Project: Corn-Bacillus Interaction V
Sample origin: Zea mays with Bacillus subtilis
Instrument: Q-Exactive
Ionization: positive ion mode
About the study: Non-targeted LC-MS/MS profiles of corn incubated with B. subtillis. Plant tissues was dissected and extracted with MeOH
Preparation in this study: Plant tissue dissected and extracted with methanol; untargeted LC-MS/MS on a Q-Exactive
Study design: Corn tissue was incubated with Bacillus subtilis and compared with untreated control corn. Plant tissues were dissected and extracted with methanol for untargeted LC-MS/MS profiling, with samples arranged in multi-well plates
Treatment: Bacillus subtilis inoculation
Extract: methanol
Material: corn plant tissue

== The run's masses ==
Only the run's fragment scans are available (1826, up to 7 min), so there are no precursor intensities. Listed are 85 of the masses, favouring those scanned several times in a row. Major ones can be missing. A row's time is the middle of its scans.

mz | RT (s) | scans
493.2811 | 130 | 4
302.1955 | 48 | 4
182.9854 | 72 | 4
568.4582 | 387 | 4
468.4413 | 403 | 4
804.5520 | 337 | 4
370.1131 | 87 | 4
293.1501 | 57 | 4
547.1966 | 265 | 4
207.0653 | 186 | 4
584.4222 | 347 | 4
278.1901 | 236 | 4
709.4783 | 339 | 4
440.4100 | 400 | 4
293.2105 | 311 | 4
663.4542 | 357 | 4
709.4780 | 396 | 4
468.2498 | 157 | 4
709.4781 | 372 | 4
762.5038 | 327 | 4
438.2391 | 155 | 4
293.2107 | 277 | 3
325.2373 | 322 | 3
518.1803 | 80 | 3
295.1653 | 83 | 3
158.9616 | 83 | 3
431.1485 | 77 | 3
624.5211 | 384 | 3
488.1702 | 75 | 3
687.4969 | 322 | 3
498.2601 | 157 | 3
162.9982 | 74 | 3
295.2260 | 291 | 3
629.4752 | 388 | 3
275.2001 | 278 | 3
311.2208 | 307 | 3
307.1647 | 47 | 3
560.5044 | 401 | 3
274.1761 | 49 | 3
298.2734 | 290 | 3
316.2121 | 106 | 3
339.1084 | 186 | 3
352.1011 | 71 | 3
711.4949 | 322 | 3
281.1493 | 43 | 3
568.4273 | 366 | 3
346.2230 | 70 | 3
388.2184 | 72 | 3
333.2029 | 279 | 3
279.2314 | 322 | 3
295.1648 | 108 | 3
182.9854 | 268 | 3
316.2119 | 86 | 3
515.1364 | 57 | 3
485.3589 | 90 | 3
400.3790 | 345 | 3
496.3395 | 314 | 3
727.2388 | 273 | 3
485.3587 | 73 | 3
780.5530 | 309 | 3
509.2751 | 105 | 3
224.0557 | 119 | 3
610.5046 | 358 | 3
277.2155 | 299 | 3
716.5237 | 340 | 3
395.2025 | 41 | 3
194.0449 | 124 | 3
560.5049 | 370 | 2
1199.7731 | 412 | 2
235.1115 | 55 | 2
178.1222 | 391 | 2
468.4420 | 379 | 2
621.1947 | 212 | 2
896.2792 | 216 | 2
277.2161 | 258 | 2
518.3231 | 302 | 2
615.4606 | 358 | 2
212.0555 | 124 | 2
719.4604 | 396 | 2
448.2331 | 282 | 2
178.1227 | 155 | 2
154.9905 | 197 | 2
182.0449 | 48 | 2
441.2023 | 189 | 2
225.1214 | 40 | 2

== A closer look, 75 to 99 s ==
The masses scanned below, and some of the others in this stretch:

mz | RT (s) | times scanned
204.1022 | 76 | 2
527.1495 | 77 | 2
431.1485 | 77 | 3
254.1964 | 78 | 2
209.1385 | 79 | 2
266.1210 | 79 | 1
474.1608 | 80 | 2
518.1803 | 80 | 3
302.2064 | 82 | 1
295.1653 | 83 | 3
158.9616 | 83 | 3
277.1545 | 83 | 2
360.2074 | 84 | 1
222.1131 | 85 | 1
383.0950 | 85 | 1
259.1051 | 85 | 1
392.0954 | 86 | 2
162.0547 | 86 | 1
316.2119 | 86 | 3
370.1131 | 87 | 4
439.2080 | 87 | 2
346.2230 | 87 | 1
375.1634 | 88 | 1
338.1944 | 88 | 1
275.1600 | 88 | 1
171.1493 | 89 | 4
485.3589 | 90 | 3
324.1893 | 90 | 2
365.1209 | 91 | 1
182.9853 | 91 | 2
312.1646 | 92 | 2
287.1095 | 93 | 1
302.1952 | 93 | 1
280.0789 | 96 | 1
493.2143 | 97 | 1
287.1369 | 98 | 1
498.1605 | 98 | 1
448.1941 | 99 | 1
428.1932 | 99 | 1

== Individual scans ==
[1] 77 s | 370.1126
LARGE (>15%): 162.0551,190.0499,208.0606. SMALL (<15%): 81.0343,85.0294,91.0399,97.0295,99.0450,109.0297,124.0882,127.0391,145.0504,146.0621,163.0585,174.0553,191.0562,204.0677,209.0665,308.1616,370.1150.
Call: Likely formula C16H19NO9 ([M+H]+, ion C16H20NO9+). Likely class: Indoles and derivatives.
Assigned peaks: m/z 370.1150 C16H20NO9+ (precursor); m/z 208.0606 C10H10NO4+ (loss of C6H10O5); m/z 190.0499 C10H8NO3+ (loss of C6H12O6); m/z 174.0553 C10H8NO2+ (loss of C6H12O7); m/z 162.0551 C9H8NO2+; m/z 127.0391 C6H7O3+; m/z 85.0294 C4H5O2+
Candidates for C16H19NO9 [M+H]+, with the chance of each: 7-hydroxy-2-oxindole-3-acetic acid beta-glucoside, O=C(O)CC1C(=O)Nc2c(OC3OC(CO)C(O)C(O)C3O)cccc21 0.15; something else 0.85

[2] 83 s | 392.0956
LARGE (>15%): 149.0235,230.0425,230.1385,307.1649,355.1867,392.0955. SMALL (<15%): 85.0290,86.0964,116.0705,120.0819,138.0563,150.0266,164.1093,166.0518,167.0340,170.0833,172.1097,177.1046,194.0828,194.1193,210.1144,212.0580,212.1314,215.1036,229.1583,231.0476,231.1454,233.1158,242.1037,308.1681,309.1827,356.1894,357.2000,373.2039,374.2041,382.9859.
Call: Appears at about the same time as scan 1, and together they fit one molecule, C16H19NO9, as [M+H]+ there and [M+Na]+ here. That would make the ion C16H19NNaO9+.
Assigned peaks: m/z 392.0955 C16H19NNaO9+ (precursor); m/z 230.0425 C10H9NNaO4+ (loss of C6H10O5); m/z 172.1097 C10H15NNa+; m/z 167.0340 C8H7O4+; m/z 149.0235 C8H5O3+; m/z 116.0705 C5H10NO2+; m/z 86.0964 C5H12N+

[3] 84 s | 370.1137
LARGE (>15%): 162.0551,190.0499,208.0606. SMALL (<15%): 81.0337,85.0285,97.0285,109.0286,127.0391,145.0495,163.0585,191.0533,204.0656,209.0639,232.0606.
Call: Likely formula C16H19NO9 ([M+H]+, ion C16H20NO9+). Likely class: Indoles and derivatives.
Assigned peaks: m/z 208.0606 C10H10NO4+ (loss of C6H10O5); m/z 204.0656 C11H10NO3+ (loss of C5H10O6); m/z 190.0499 C10H8NO3+ (loss of C6H12O6); m/z 162.0551 C9H8NO2+; m/z 85.0285 C4H5O2+
Candidates for C16H19NO9 [M+H]+, with the chance of each: 7-hydroxy-2-oxindole-3-acetic acid beta-glucoside, O=C(O)CC1C(=O)Nc2c(OC3OC(CO)C(O)C(O)C3O)cccc21 0.15; something else 0.85

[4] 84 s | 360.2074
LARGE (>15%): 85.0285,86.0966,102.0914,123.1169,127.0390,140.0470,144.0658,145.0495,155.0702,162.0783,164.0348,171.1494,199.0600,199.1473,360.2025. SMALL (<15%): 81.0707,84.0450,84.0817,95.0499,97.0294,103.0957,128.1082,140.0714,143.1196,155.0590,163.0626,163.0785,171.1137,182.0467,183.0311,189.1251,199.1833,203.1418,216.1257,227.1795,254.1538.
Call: Fragments with one fitting formula: 144.0658 C6H10NO3+, 123.1169 C9H15+, 97.0294 C5H5O2+, 86.0966 C5H12N+, 85.0285 C4H5O2+, 84.0450 C4H6NO+, 81.0707 C6H9+. Often a marker: 86.0966 (leucine or isoleucine immonium); isomers are possible.

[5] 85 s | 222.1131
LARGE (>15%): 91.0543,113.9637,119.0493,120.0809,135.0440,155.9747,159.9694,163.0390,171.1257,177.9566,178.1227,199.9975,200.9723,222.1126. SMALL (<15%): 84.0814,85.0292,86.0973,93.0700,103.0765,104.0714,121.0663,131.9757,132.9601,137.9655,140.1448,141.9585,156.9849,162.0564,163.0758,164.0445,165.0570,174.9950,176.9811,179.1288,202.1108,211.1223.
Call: The ion is C12H16NO3+.

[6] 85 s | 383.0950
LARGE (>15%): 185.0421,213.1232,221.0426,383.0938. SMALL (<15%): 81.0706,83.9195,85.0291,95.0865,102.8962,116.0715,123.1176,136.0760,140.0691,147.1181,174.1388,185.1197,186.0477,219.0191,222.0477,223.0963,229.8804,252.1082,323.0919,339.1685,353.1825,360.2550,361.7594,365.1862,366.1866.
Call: Likely formula C15H20O10 ([M+Na]+, ion C15H20NaO10+).
Assigned peaks: m/z 383.0938 C15H20NaO10+ (precursor); m/z 223.0963 C12H15O4+ (loss of C3H5NaO6); m/z 221.0426 C9H10NaO5+ (loss of C6H10O5); m/z 185.0421 C6H10NaO5+ (loss of C9H10O5); m/z 85.0291 C4H5O2+

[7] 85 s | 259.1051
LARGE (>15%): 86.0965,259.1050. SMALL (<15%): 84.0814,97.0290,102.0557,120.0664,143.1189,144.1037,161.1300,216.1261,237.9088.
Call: Likely formula C12H16N2O3 ([M+Na]+, ion C12H16N2NaO3+). Likely class: Carboxylic acids and derivatives. Another ion of the same compound would help confirm this.
Assigned peaks: m/z 259.1050 C12H16N2NaO3+ (precursor); m/z 120.0664 C4H10NO3+ (loss of C8H6NNa); m/z 102.0557 C4H8NO2+ (loss of C8H8NNaO); m/z 97.0290 C5H5O2+ (loss of C7H11N2NaO); m/z 86.0965 C5H12N+ (loss of C7H4NNaO3); m/z 84.0814 C5H10N+ (loss of C7H6NNaO3)

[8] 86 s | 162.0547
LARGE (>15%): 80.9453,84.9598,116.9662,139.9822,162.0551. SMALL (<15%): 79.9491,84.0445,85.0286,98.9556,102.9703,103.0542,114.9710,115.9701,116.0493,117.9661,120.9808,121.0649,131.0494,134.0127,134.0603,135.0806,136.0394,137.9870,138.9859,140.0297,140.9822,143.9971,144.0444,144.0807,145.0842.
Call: Ion formula probably C9H8NO2+. Possibly formed in the source. Much of the strong signal is not assigned to this ion.

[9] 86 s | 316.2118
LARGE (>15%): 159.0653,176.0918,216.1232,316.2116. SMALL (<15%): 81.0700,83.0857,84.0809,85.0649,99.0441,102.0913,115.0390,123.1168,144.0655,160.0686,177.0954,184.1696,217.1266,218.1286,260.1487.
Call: [M+H]+ of C16H29NO5; best candidate, uncertain: COC(=O)CCC(=O)OCCN1C(C)(C)CC(O)CC1(C)C.
Assigned peaks: m/z 316.2116 C16H30NO5+ (precursor); m/z 216.1232 C10H18NO4+ (loss of C6H12O); m/z 176.0918 C7H14NO4+ (loss of C9H16O); m/z 159.0653 C7H11O4+ (loss of C9H19NO); m/z 123.1168 C9H15+ (loss of C7H15NO5); m/z 115.0390 C5H7O3+; m/z 102.0913 C5H12NO+; m/z 99.0441 C5H7O2+; m/z 85.0649 C5H9O+; m/z 84.0809 C5H10N+
Candidates for C16H29NO5 [M+H]+, with the chance of each: COC(=O)CCC(=O)OCCN1C(C)(C)CC(O)CC1(C)C 0.66; C=C(CC(=O)OC)OOCCN1C(C)(C)CC(O)CC1(C)C 0.06; COC(=O)CCC(=O)OCCN1C(C)(C)CCC(O)C1(C)C 0.03; something else 0.25

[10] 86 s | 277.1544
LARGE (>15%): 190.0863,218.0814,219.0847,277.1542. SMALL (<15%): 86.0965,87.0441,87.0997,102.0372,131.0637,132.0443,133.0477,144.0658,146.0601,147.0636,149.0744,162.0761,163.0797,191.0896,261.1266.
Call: Likely formula C15H21N2O3 ([M]+, ion C15H21N2O3+).
Assigned peaks: m/z 277.1542 C15H21N2O3+ (precursor); m/z 218.0814 C12H12NO3+ (loss of C3H9N); m/z 190.0863 C11H12NO2+ (loss of C4H9NO); m/z 146.0601 C9H8NO+ (loss of C6H13NO2); m/z 132.0443 C8H6NO+ (loss of C7H15NO2)
Candidates for C15H21N2O3 [M]+, with the chance of each: C[N+](C)(C)CCOC(=O)CC1C(=O)Nc2ccccc21 (in silico) 0.13; something else 0.87

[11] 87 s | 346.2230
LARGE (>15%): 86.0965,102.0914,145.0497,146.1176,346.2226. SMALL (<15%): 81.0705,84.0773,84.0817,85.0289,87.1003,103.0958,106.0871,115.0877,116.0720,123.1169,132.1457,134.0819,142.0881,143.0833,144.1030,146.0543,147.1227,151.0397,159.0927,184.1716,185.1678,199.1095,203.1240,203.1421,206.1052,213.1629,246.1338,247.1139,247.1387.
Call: Likely formula C17H31NO6 ([M+H]+, ion C17H32NO6+).
Assigned peaks: m/z 346.2226 C17H32NO6+ (precursor); m/z 246.1338 C11H20NO5+ (loss of C6H12O); m/z 203.1421 C14H19O+; m/z 146.1176 C7H16NO2+; m/z 145.0497 C6H9O4+; m/z 123.1169 C9H15+; m/z 106.0871 C4H12NO2+; m/z 102.0914 C5H12NO+; m/z 86.0965 C5H12N+; m/z 84.0817 C5H10N+; m/z 81.0705 C6H9+
Candidates for C17H31NO6 [M+H]+, with the chance of each: CC1(C)CC(O)CC(C)(C)N1CCOCCOC(=O)CCC(=O)O (in silico) 0.15; something else 0.85

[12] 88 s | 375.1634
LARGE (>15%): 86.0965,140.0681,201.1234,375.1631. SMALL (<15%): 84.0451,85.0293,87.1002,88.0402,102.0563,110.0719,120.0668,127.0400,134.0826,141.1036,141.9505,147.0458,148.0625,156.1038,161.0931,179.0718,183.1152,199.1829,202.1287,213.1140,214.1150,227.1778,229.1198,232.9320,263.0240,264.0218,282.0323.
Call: Fragments with one fitting formula: 86.0965 C5H12N+, 85.0293 C4H5O2+. Often a marker: 86.0965 (leucine or isoleucine immonium); isomers are possible.

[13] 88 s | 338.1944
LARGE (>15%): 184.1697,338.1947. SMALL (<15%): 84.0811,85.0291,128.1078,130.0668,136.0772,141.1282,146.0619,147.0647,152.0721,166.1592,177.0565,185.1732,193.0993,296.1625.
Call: Appears at about the same time as scan 9, and the two masses fit one molecule, C16H29NO5, as [M+H]+ there and [M+Na]+ here. [M+Na]+ of C16H29NO5; best candidate, uncertain: COC(=O)CCC(=O)OCCN1C(C)(C)CC(O)CC1(C)C. Another ion of the same compound would help confirm this.
Assigned peaks: m/z 338.1947 C16H29NNaO5+ (precursor); m/z 184.1697 C11H22NO+ (loss of C5H7NaO4); m/z 84.0811 C5H10N+

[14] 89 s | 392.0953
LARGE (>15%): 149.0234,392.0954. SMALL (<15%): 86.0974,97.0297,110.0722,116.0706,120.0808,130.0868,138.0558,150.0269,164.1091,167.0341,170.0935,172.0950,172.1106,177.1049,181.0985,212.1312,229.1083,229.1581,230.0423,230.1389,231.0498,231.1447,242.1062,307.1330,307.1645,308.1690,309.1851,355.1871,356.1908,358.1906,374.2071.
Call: Comes out with scan 1, and together they fit one molecule, C16H19NO9, as [M+H]+ there and [M+Na]+ here. That would make the ion C16H19NNaO9+.
Assigned peaks: m/z 392.0954 C16H19NNaO9+ (precursor); m/z 231.0498 C9H11O7+ (loss of C7H8NNaO2); m/z 230.0423 C10H9NNaO4+ (loss of C6H10O5); m/z 229.1083 C11H17O5+ (loss of C5H2NNaO4); m/z 172.1106 C10H15NNa+; m/z 170.0935 C10H13NNa+; m/z 167.0341 C8H7O4+; m/z 149.0234 C8H5O3+; m/z 120.0808 C8H10N+; m/z 116.0706 C5H10NO2+; m/z 86.0974 C5H12N+

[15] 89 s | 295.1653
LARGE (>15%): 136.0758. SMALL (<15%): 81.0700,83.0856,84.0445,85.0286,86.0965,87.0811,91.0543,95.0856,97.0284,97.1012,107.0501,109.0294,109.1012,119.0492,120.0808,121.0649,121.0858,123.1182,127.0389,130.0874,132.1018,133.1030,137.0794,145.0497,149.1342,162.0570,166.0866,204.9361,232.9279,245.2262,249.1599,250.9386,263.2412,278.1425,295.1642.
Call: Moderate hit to H-Tyr-Leu-OH, c1cc(CC(N)C(=O)NC(CC(C)C)C(=O)O)ccc1O; C15H22N2O4 as [M+H]+. The formula is firmer than the structure. Alternative with the same formula: H-Tyr-Ile-OH (CCC(C)C(NC(=O)C(N)Cc1ccc(O)cc1)C(=O)O).
Assigned peaks: m/z 295.1642 C15H23N2O4+ (precursor); m/z 249.1599 C14H21N2O2+ (loss of CH2O2); m/z 166.0866 C9H12NO2+ (loss of C6H11NO2); m/z 136.0758 C8H10NO+ (loss of C7H13NO3); m/z 132.1018 C6H14NO2+ (loss of C9H9NO2); m/z 121.0649 C8H9O+ (loss of C7H14N2O3); m/z 120.0808 C8H10N+ (loss of C7H13NO4); m/z 119.0492 C8H7O+ (loss of C7H16N2O3); m/z 91.0543 C7H7+; m/z 86.0965 C5H12N+; m/z 84.0445 C4H6NO+

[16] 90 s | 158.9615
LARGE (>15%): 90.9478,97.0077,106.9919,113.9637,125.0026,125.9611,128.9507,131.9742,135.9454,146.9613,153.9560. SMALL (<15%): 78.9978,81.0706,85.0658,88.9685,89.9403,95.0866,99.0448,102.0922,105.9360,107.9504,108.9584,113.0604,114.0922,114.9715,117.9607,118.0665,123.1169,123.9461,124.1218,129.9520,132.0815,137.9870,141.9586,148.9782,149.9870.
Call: Reads as salt cluster ion.

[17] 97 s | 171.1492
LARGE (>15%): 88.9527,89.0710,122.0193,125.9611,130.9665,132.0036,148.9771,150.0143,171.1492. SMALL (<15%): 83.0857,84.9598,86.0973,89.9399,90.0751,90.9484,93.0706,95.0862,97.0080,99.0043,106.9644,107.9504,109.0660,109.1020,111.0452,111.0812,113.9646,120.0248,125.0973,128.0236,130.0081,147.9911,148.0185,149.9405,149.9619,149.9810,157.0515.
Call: Ion formula probably C9H19N2O+. The call may need more than this one scan. Much of the strong signal is not assigned to this ion.

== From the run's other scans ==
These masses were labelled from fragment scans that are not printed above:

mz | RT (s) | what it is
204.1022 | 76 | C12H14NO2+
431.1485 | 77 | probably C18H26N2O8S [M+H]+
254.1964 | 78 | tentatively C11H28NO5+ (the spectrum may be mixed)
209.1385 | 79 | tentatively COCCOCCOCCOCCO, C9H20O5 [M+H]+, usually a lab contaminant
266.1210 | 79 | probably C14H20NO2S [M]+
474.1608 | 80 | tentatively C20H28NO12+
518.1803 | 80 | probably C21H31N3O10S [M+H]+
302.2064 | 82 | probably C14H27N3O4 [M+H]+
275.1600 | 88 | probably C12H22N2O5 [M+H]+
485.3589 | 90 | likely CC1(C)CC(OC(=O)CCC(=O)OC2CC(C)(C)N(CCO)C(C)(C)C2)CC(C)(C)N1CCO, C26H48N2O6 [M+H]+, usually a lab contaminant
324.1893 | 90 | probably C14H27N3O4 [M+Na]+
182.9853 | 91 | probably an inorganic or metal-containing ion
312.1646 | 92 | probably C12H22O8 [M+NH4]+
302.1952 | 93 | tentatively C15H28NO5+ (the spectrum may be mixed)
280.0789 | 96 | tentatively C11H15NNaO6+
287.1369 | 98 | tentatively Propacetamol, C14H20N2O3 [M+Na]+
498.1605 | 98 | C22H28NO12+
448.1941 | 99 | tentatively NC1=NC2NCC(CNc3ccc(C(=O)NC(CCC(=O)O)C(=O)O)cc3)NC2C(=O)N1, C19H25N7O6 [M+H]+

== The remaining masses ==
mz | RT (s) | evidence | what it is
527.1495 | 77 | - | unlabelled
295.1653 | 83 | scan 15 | tentatively H-Tyr-Leu-OH or an isomer, C15H22N2O4 [M+H]+
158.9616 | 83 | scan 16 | probably a salt cluster ion
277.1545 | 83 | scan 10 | probably C15H21N2O3 [M]+
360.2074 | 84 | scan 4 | unlabelled
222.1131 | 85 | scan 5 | probably C12H16NO3+
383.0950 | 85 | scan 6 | probably C15H20O10 [M+Na]+
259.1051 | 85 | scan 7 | probably C12H16N2O3 [M+Na]+
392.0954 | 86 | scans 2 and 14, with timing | probably [M+Na]+ of the molecule that gives 370.1131 (C16H19NO9)
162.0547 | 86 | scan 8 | tentatively C9H8NO2+ (the spectrum may be mixed)
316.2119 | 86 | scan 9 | tentatively COC(=O)CCC(=O)OCCN1C(C)(C)CC(O)CC1(C)C, C16H29NO5 [M+H]+, usually a lab contaminant
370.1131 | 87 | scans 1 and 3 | probably C16H19NO9 [M+H]+
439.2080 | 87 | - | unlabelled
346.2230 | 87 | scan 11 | probably C17H31NO6 [M+H]+
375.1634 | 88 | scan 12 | unlabelled
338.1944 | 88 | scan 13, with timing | probably [M+Na]+ of the molecule that gives 316.2119 (tentatively COC(=O)CCC(=O)OCCN1C(C)(C)CC(O)CC1(C)C), usually a lab contaminant
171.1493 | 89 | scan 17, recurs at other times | tentatively C9H19N2O+ (the spectrum may be mixed) (perhaps background, or a peak's tail)
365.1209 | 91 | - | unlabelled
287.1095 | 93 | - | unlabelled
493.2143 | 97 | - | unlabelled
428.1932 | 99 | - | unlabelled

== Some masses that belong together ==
- At 86 s, 2 masses probably come from one molecule, tentatively COC(=O)CCC(=O)OCCN1C(C)(C)CC(O)CC1(C)C (C16H29NO5), usually a lab contaminant: 316.2119 [M+H]+ and 338.1944 [M+Na]+.
- At 87 s, 2 masses probably come from one molecule, C16H19NO9: 370.1131 [M+H]+ and 392.0954 [M+Na]+.